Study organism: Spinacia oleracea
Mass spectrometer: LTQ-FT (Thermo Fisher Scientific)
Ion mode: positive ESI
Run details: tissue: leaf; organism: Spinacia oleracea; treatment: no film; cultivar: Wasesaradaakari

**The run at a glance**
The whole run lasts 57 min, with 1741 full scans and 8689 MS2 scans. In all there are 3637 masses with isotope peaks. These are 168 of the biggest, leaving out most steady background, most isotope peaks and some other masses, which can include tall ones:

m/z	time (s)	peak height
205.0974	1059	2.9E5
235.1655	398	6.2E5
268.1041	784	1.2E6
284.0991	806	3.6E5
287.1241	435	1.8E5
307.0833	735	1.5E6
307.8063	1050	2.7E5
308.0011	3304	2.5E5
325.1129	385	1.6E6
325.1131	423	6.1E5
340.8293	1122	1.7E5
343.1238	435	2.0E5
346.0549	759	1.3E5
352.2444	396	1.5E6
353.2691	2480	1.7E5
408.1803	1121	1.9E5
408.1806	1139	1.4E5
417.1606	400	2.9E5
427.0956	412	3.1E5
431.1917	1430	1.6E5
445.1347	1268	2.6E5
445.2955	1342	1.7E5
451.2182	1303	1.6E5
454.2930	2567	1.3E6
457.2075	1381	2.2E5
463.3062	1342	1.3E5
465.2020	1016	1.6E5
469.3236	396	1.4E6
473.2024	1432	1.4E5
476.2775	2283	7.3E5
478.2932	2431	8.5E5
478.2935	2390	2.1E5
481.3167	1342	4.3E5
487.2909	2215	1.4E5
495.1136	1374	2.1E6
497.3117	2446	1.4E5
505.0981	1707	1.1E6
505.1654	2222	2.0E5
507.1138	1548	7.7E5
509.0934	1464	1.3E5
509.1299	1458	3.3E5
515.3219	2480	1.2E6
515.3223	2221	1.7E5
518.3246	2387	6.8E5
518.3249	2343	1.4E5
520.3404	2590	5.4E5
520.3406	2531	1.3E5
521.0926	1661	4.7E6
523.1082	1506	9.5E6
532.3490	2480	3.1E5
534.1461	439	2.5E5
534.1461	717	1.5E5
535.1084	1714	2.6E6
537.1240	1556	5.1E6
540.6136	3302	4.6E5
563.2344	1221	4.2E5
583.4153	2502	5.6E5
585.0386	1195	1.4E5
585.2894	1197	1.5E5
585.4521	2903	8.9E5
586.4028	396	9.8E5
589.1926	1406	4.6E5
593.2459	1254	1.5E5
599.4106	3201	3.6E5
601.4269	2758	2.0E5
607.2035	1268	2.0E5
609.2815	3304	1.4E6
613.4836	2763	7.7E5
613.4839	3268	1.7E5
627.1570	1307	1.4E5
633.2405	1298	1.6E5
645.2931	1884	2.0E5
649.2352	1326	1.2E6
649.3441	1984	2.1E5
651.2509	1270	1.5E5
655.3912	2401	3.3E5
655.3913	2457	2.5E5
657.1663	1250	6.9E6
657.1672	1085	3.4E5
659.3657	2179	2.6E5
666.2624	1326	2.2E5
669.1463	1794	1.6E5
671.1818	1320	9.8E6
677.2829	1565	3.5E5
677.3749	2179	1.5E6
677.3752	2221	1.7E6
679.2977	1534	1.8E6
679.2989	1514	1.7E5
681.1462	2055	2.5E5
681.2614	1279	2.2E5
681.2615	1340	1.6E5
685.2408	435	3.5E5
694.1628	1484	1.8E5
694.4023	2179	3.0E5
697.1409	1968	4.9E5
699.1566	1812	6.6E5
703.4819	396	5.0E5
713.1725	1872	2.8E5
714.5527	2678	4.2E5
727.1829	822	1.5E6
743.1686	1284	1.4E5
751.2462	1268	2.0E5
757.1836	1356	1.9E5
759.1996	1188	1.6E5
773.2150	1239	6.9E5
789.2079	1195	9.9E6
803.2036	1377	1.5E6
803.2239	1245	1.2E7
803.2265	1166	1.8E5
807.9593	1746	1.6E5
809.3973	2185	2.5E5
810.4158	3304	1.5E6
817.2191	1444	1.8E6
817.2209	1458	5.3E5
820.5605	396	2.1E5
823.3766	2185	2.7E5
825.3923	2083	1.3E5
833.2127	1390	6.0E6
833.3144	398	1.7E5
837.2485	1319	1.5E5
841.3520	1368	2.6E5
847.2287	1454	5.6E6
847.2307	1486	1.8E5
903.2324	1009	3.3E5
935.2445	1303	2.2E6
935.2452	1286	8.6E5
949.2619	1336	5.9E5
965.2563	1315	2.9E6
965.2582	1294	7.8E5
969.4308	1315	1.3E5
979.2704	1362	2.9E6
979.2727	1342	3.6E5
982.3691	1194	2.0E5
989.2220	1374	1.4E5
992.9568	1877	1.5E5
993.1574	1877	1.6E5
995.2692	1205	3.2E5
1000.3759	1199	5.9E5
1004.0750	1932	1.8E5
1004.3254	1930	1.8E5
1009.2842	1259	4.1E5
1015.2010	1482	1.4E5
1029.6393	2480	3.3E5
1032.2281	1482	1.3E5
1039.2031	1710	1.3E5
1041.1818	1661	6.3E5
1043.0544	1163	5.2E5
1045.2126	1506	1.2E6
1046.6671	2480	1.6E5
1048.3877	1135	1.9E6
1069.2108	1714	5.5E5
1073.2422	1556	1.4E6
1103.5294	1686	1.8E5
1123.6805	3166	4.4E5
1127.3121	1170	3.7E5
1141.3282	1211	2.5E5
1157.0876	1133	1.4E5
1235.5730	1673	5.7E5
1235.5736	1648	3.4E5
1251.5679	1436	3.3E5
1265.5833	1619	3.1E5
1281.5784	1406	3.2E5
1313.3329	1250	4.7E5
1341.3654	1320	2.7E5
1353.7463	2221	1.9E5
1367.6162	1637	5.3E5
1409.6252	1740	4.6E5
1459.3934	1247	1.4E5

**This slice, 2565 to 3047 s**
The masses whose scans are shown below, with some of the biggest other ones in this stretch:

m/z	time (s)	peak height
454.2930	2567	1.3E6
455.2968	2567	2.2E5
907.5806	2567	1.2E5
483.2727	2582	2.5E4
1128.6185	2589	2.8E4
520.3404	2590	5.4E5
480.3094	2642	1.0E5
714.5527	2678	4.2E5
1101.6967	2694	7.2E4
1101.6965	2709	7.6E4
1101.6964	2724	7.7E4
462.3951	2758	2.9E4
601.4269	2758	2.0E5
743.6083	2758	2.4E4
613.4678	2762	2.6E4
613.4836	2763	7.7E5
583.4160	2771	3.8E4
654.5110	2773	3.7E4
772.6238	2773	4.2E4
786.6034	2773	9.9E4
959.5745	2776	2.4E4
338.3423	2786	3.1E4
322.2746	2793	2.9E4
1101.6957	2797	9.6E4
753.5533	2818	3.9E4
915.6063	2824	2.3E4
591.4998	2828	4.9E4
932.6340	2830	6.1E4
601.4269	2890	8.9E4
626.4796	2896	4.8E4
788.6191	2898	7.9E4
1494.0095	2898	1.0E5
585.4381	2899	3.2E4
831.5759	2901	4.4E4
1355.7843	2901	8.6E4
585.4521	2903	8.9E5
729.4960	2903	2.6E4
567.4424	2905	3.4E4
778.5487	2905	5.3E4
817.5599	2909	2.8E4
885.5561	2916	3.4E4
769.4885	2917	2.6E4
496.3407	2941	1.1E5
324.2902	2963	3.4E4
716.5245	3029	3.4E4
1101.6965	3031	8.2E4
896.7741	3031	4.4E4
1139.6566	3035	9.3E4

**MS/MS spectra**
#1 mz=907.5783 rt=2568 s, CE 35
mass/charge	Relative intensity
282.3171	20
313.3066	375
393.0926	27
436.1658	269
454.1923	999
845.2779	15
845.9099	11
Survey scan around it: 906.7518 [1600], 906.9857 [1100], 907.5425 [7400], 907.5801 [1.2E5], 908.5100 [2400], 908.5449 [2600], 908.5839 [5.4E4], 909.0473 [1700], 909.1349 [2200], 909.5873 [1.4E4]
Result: Best ion formula, uncertain: C42H89N2O14P2+. Another ion of the same compound would help confirm this.

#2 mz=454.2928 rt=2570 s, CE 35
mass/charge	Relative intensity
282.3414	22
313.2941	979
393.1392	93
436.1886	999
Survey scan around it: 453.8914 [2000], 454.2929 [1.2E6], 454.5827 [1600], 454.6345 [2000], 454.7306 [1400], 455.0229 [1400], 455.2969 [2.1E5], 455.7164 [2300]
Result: Best ion formula, uncertain: C21H45NO7P+. This scan alone may not settle the call. Some main peaks are unassigned, so the spectrum may be mixed.

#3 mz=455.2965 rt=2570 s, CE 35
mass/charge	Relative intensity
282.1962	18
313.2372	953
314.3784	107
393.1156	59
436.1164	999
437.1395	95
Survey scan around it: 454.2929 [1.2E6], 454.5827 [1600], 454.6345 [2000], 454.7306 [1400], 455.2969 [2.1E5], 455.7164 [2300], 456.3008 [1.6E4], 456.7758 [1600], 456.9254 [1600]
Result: Best ion formula, uncertain: C21H45NO7P+. What was isolated is the M+1 isotope of that ion.

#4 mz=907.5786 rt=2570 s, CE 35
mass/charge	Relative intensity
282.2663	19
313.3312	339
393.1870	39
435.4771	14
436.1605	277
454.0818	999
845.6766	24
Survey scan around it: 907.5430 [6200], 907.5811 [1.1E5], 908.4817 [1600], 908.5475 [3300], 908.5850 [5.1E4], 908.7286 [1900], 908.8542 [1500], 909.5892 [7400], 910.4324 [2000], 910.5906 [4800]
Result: Best ion formula, uncertain: C42H89N2O14P2+. Another ion of the same compound would help confirm this.

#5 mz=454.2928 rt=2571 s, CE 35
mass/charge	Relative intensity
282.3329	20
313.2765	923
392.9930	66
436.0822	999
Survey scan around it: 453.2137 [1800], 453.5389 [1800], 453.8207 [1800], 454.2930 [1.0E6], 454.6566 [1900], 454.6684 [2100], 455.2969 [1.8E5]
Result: Best ion formula, uncertain: C21H45NO7P+. Some main peaks are unassigned, so the spectrum may be mixed.

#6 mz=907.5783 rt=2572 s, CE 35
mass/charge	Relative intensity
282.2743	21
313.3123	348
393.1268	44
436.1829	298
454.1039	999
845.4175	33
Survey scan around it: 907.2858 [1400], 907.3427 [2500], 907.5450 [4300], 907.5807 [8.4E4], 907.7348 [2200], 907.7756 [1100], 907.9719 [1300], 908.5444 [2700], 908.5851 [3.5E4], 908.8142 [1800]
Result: Best ion formula, uncertain: C42H89N2O14P2+. Another ion of the same compound would help confirm this.

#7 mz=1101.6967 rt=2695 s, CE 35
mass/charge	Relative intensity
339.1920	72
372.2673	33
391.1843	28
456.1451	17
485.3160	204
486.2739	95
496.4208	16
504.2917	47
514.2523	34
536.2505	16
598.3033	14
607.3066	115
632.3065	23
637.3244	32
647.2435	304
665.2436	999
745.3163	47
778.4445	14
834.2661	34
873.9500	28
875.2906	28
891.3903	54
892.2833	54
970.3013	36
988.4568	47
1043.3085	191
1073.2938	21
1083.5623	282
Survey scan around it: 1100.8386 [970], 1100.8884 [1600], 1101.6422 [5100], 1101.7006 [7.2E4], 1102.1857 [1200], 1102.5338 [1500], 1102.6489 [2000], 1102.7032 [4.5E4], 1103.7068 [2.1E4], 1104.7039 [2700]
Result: Tentatively Aureobasidin A, CCC(C)C1NC(=O)C2CCCN2C(=O)C(Cc2ccccc2)N(C)C(=O)C(Cc2ccccc2)NC(=O)C(C(C)C)N(C)C(=O)C(C(C)CC)OC(=O)C(C(C)(C)O)N(C)C(=O)C(CC(C)C)NC(=O)C(C(C)C)N(C)C1=O or a related isomer (C60H92N8O11, [M+H]+).
Annotated peaks: 745.3163 C38H45N6O10+ | 665.2436 C33H37N4O11+

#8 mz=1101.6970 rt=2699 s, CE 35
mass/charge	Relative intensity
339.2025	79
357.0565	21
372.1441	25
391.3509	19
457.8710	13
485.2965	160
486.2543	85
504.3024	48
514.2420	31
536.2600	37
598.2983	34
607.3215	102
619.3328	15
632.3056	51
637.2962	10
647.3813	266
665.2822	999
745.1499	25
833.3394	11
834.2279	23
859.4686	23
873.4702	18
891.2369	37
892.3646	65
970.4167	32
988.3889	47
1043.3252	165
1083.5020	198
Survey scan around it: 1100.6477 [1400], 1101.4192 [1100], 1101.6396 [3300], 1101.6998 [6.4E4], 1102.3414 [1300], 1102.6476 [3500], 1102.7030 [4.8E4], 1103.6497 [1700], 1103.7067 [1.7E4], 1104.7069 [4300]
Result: Tentatively Aureobasidin A, CCC(C)C1NC(=O)C2CCCN2C(=O)C(Cc2ccccc2)N(C)C(=O)C(Cc2ccccc2)NC(=O)C(C(C)C)N(C)C(=O)C(C(C)CC)OC(=O)C(C(C)(C)O)N(C)C(=O)C(CC(C)C)NC(=O)C(C(C)C)N(C)C1=O or a related isomer (C60H92N8O11, [M+H]+).
Annotated peaks: 665.2822 C34H41N4O10+

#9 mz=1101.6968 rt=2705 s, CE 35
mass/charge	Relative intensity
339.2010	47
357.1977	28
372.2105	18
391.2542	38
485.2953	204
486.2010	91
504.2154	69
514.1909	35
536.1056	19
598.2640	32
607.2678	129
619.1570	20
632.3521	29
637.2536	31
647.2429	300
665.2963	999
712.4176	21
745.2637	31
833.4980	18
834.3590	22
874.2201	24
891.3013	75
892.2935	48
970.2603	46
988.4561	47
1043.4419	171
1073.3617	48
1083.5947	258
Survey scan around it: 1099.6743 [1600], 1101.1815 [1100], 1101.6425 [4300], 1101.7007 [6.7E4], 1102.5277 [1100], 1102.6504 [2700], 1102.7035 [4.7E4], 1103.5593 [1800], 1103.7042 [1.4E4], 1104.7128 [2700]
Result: Tentatively Aureobasidin A, CCC(C)C1NC(=O)C2CCCN2C(=O)C(Cc2ccccc2)N(C)C(=O)C(Cc2ccccc2)NC(=O)C(C(C)C)N(C)C(=O)C(C(C)CC)OC(=O)C(C(C)(C)O)N(C)C(=O)C(CC(C)C)NC(=O)C(C(C)C)N(C)C1=O or a related isomer (C60H92N8O11, [M+H]+).

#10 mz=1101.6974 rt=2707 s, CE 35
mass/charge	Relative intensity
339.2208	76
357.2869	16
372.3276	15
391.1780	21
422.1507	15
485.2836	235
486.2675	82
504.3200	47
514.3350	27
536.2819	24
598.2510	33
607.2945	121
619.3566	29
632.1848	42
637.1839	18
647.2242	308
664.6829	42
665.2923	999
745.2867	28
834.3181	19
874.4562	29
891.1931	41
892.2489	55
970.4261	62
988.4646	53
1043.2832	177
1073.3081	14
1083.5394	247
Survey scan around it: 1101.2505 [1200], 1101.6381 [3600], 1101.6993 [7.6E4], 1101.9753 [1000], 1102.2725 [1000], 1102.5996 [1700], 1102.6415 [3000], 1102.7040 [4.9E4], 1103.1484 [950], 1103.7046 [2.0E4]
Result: Tentatively Aureobasidin A, CCC(C)C1NC(=O)C2CCCN2C(=O)C(Cc2ccccc2)N(C)C(=O)C(Cc2ccccc2)NC(=O)C(C(C)C)N(C)C(=O)C(C(C)CC)OC(=O)C(C(C)(C)O)N(C)C(=O)C(CC(C)C)NC(=O)C(C(C)C)N(C)C1=O or a related isomer (C60H92N8O11, [M+H]+).
Annotated peaks: 632.1848 C32H30N3O11+

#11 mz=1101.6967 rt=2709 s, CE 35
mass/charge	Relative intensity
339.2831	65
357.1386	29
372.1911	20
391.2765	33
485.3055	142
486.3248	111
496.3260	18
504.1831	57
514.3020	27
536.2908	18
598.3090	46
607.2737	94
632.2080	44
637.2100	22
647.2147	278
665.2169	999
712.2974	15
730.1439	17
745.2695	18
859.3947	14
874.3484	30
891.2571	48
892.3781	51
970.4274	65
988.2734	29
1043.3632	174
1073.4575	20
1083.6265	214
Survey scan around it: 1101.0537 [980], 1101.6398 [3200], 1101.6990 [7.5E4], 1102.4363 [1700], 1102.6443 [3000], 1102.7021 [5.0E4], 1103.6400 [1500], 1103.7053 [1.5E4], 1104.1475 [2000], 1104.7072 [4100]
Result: Tentatively Aureobasidin A, CCC(C)C1NC(=O)C2CCCN2C(=O)C(Cc2ccccc2)N(C)C(=O)C(Cc2ccccc2)NC(=O)C(C(C)C)N(C)C(=O)C(C(C)CC)OC(=O)C(C(C)(C)O)N(C)C(=O)C(CC(C)C)NC(=O)C(C(C)C)N(C)C1=O or a related isomer (C60H92N8O11, [M+H]+).
Annotated peaks: 665.2169 C31H33N6O11+ | 339.2831 C12H35N8O3+

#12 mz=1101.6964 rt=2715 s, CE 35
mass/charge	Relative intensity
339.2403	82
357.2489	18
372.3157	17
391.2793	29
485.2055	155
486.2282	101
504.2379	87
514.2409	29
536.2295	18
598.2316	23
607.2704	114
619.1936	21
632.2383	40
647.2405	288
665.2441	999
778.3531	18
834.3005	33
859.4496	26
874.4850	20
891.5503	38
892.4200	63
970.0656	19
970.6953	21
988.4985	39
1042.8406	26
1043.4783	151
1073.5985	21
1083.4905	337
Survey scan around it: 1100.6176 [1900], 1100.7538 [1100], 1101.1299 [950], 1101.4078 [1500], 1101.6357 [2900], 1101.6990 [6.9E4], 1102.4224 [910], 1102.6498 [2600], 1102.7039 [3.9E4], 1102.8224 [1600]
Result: Tentatively Aureobasidin A, CCC(C)C1NC(=O)C2CCCN2C(=O)C(Cc2ccccc2)N(C)C(=O)C(Cc2ccccc2)NC(=O)C(C(C)C)N(C)C(=O)C(C(C)CC)OC(=O)C(C(C)(C)O)N(C)C(=O)C(CC(C)C)NC(=O)C(C(C)C)N(C)C1=O or a related isomer (C60H92N8O11, [M+H]+).
Annotated peaks: 665.2441 C33H37N4O11+
Ranked candidates for C60H92N8O11 [M+H]+: Aureobasidin A, CCC(C)C1NC(=O)C2CCCN2C(=O)C(Cc2ccccc2)N(C)C(=O)C(Cc2ccccc2)NC(=O)C(C(C)C)N(C)C(=O)C(C(C)CC)OC(=O)C(C(C)(C)O)N(C)C(=O)C(CC(C)C)NC(=O)C(C(C)C)N(C)C1=O 32% | CCC(C)C1OC(=O)C(C(C)(C)O)N(C)C(=O)C(CC(C)C)NC(=O)C(C(C)C)N(C)C(=O)C(CC(C)C)NC(=O)C2CCCN2C(=O)C(Cc2ccccc2)N(C)C(=O)C(Cc2ccccc2)NC(=O)C(C(C)C)N(C)C1=O 4% | none of these 64%

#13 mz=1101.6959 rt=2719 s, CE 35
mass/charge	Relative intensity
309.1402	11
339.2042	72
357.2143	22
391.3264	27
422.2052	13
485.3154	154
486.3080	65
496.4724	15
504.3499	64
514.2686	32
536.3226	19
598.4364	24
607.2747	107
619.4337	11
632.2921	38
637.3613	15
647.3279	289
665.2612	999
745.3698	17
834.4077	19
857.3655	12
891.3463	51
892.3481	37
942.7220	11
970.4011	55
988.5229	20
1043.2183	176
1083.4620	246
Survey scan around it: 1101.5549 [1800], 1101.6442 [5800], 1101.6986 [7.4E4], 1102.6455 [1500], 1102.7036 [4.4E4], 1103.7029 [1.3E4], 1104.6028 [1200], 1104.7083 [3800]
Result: Tentatively Aureobasidin A, CCC(C)C1NC(=O)C2CCCN2C(=O)C(Cc2ccccc2)N(C)C(=O)C(Cc2ccccc2)NC(=O)C(C(C)C)N(C)C(=O)C(C(C)CC)OC(=O)C(C(C)(C)O)N(C)C(=O)C(CC(C)C)NC(=O)C(C(C)C)N(C)C1=O or a related isomer (C60H92N8O11, [M+H]+).

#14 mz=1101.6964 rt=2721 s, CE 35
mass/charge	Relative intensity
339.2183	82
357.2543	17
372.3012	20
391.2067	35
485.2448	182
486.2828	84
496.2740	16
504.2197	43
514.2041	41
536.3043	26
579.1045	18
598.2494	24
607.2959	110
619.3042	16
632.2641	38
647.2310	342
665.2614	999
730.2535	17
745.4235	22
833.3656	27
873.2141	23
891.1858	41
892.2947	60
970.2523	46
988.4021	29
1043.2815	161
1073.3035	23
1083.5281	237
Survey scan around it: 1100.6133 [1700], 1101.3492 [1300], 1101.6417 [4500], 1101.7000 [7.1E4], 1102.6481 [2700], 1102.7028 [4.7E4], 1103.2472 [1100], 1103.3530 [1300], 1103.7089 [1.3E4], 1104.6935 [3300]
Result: Best ion formula, uncertain: C60H93N8O11+.
Annotated peaks: 647.2310 C33H35N4O10+

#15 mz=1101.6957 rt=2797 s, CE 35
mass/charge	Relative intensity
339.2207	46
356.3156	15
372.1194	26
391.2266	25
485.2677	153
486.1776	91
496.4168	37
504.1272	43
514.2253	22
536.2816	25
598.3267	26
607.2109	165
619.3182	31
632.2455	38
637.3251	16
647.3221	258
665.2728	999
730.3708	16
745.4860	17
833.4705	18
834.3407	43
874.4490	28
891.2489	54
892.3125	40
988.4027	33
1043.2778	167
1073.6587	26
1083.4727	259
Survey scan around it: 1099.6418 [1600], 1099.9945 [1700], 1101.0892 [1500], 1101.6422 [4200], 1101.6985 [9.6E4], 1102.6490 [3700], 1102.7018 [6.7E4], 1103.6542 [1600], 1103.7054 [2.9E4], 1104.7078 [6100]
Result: Tentatively Aureobasidin A, CCC(C)C1NC(=O)C2CCCN2C(=O)C(Cc2ccccc2)N(C)C(=O)C(Cc2ccccc2)NC(=O)C(C(C)C)N(C)C(=O)C(C(C)CC)OC(=O)C(C(C)(C)O)N(C)C(=O)C(CC(C)C)NC(=O)C(C(C)C)N(C)C1=O or a related isomer (C60H92N8O11, [M+H]+).

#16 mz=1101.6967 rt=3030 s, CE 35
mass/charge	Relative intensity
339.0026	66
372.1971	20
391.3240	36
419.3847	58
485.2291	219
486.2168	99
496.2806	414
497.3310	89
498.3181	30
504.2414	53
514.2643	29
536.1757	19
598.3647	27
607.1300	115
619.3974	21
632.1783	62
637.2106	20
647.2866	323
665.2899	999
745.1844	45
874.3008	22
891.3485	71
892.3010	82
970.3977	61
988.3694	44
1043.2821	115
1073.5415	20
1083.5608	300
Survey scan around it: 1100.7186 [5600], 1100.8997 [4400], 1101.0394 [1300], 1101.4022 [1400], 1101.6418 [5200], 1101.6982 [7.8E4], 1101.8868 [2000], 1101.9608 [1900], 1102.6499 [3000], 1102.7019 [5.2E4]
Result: Tentatively Aureobasidin A, CCC(C)C1NC(=O)C2CCCN2C(=O)C(Cc2ccccc2)N(C)C(=O)C(Cc2ccccc2)NC(=O)C(C(C)C)N(C)C(=O)C(C(C)CC)OC(=O)C(C(C)(C)O)N(C)C(=O)C(CC(C)C)NC(=O)C(C(C)C)N(C)C1=O or a related isomer (C60H92N8O11, [M+H]+). This scan alone may not settle the call.

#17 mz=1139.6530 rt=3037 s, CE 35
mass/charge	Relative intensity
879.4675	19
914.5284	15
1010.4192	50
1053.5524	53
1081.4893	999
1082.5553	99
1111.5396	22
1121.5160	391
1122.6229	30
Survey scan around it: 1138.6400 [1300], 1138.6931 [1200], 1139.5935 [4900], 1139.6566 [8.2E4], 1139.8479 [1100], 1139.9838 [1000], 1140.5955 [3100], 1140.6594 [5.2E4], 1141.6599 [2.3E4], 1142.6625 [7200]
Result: Best ion formula, uncertain: C60H92KN8O11+. Another ion of the same compound would help confirm this. Some main peaks are unassigned, so the spectrum may be mixed.

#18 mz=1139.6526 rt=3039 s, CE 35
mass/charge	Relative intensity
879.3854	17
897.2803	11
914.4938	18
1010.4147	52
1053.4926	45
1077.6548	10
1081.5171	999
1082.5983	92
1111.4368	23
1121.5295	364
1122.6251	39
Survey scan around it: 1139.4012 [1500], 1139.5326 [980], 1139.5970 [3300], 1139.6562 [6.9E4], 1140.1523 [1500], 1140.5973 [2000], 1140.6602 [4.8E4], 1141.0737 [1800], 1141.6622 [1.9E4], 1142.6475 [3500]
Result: Best ion formula, uncertain: C60H92KN8O11+. Another ion of the same compound would help confirm this. Some main peaks are unassigned, so the spectrum may be mixed.

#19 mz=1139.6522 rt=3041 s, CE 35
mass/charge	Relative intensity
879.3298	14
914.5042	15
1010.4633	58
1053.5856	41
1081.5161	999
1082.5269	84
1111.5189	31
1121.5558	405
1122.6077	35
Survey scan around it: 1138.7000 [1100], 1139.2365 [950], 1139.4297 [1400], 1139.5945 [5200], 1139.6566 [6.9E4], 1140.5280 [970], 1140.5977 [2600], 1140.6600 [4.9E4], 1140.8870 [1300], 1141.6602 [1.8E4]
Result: Best ion formula, uncertain: C60H92KN8O11+. Another ion of the same compound would help confirm this. Some main peaks are unassigned, so the spectrum may be mixed.

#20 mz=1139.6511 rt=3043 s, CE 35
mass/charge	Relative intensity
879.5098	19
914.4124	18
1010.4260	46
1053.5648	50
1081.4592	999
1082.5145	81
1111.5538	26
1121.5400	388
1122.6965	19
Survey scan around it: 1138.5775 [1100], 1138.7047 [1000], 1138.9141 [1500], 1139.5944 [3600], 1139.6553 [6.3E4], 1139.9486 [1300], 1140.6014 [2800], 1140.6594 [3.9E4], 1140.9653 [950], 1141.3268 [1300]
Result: Best ion formula, uncertain: C60H92KN8O11+. Another ion of the same compound would help confirm this. Some main peaks are unassigned, so the spectrum may be mixed.

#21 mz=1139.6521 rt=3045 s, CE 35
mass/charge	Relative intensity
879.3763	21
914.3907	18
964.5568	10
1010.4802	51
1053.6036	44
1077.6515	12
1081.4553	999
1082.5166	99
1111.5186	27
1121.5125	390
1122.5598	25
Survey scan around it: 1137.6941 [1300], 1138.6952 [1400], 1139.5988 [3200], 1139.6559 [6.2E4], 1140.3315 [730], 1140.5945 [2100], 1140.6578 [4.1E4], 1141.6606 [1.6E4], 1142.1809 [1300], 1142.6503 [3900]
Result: Best ion formula, uncertain: C60H92KN8O11+. Another ion of the same compound would help confirm this. Some main peaks are unassigned, so the spectrum may be mixed.

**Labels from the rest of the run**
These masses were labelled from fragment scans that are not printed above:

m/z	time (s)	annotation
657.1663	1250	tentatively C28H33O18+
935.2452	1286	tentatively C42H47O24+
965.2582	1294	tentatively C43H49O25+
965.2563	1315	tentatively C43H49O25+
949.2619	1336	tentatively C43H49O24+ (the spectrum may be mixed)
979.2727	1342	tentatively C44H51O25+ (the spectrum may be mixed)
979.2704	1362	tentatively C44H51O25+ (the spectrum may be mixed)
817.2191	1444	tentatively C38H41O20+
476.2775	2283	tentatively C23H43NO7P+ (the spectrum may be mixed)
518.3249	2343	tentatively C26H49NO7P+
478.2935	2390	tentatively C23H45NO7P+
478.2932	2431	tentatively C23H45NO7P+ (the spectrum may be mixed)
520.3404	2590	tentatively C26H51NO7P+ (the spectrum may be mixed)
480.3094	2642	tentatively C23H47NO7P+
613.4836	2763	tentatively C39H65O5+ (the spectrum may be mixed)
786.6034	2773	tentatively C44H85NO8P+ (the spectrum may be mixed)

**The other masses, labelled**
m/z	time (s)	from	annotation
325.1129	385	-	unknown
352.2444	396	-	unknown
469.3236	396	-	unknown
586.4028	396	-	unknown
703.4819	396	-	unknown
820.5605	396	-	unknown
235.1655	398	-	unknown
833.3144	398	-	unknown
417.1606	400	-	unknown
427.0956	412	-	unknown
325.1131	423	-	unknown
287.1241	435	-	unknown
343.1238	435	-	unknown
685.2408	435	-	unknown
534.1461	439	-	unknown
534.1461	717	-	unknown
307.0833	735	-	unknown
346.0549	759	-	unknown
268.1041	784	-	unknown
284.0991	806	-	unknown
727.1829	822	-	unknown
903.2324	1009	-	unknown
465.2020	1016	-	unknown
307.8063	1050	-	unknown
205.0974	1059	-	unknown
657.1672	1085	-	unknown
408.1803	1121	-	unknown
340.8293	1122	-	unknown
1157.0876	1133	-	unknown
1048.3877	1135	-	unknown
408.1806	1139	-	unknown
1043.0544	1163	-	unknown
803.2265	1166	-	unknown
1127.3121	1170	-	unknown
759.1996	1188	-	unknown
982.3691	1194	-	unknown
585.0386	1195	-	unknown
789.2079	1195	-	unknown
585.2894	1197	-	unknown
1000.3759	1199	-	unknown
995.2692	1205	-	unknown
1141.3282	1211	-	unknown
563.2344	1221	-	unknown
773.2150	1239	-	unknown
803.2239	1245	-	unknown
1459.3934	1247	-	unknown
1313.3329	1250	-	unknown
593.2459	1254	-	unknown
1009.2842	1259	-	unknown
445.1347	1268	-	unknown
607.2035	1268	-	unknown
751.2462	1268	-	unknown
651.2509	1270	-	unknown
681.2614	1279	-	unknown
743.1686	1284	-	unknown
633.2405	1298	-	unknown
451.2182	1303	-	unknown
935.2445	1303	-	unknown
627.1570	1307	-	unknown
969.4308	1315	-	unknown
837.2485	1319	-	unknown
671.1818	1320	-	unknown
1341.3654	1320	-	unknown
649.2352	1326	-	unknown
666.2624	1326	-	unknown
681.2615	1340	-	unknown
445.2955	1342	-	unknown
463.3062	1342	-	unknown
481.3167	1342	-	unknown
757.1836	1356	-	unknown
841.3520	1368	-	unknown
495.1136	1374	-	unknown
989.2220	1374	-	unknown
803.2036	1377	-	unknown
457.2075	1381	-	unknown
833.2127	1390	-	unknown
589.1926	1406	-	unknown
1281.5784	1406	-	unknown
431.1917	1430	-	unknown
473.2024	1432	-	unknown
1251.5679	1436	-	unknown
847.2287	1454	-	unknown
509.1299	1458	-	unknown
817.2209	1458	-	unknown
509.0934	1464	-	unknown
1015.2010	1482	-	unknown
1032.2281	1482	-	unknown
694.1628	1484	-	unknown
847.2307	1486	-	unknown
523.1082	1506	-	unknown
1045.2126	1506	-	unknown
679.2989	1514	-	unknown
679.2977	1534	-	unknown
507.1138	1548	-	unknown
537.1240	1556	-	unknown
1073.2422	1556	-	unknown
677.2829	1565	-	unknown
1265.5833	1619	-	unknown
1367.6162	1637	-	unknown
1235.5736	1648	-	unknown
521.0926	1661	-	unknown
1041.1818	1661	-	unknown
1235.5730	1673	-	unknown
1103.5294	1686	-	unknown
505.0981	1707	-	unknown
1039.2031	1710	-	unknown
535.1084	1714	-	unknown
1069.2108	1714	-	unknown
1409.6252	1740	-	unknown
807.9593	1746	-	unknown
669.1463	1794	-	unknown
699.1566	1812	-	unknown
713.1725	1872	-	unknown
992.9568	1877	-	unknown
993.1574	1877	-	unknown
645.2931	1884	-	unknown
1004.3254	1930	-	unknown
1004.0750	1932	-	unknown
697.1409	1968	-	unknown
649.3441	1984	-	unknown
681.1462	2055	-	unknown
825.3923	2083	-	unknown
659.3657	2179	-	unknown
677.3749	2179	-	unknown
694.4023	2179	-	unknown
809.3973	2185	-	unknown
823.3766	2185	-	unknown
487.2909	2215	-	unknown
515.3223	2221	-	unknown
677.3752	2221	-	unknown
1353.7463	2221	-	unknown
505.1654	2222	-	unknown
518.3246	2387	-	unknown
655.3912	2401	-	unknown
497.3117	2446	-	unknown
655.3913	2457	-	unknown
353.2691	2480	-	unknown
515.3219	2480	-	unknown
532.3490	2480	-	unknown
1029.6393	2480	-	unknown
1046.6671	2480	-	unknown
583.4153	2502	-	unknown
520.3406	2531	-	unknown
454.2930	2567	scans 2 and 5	tentatively C21H45NO7P+ (the spectrum may be mixed)
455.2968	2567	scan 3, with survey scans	probably an isotope peak of 454.2930
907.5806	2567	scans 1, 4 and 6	tentatively C42H89N2O14P2+
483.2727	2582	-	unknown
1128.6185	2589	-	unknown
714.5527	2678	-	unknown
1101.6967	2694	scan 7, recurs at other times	tentatively Aureobasidin A or an isomer, C60H92N8O11 [M+H]+ (perhaps background, or a peak's tail)
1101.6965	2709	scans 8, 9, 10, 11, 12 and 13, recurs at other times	tentatively Aureobasidin A or an isomer, C60H92N8O11 [M+H]+ (perhaps background, or a peak's tail)
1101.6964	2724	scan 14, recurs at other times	tentatively C60H93N8O11+ (perhaps background, or a peak's tail)
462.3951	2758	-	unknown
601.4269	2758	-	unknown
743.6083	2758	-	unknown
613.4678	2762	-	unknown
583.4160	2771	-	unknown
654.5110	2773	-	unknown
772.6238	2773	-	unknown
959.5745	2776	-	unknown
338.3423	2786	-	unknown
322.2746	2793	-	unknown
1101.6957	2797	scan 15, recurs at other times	tentatively Aureobasidin A or an isomer, C60H92N8O11 [M+H]+ (perhaps background, or a peak's tail)
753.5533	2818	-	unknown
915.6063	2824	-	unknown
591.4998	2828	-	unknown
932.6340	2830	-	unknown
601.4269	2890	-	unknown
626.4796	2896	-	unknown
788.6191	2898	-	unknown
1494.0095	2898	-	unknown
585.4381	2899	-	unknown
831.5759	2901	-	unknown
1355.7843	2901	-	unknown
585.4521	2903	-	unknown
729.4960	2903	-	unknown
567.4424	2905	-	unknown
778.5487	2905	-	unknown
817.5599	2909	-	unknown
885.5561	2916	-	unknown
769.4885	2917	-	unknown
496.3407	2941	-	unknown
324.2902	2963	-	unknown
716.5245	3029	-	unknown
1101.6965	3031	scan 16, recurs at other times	tentatively Aureobasidin A or an isomer, C60H92N8O11 [M+H]+ (perhaps background, or a peak's tail)
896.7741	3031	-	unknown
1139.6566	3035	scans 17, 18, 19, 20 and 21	tentatively C60H92KN8O11+ (the spectrum may be mixed)
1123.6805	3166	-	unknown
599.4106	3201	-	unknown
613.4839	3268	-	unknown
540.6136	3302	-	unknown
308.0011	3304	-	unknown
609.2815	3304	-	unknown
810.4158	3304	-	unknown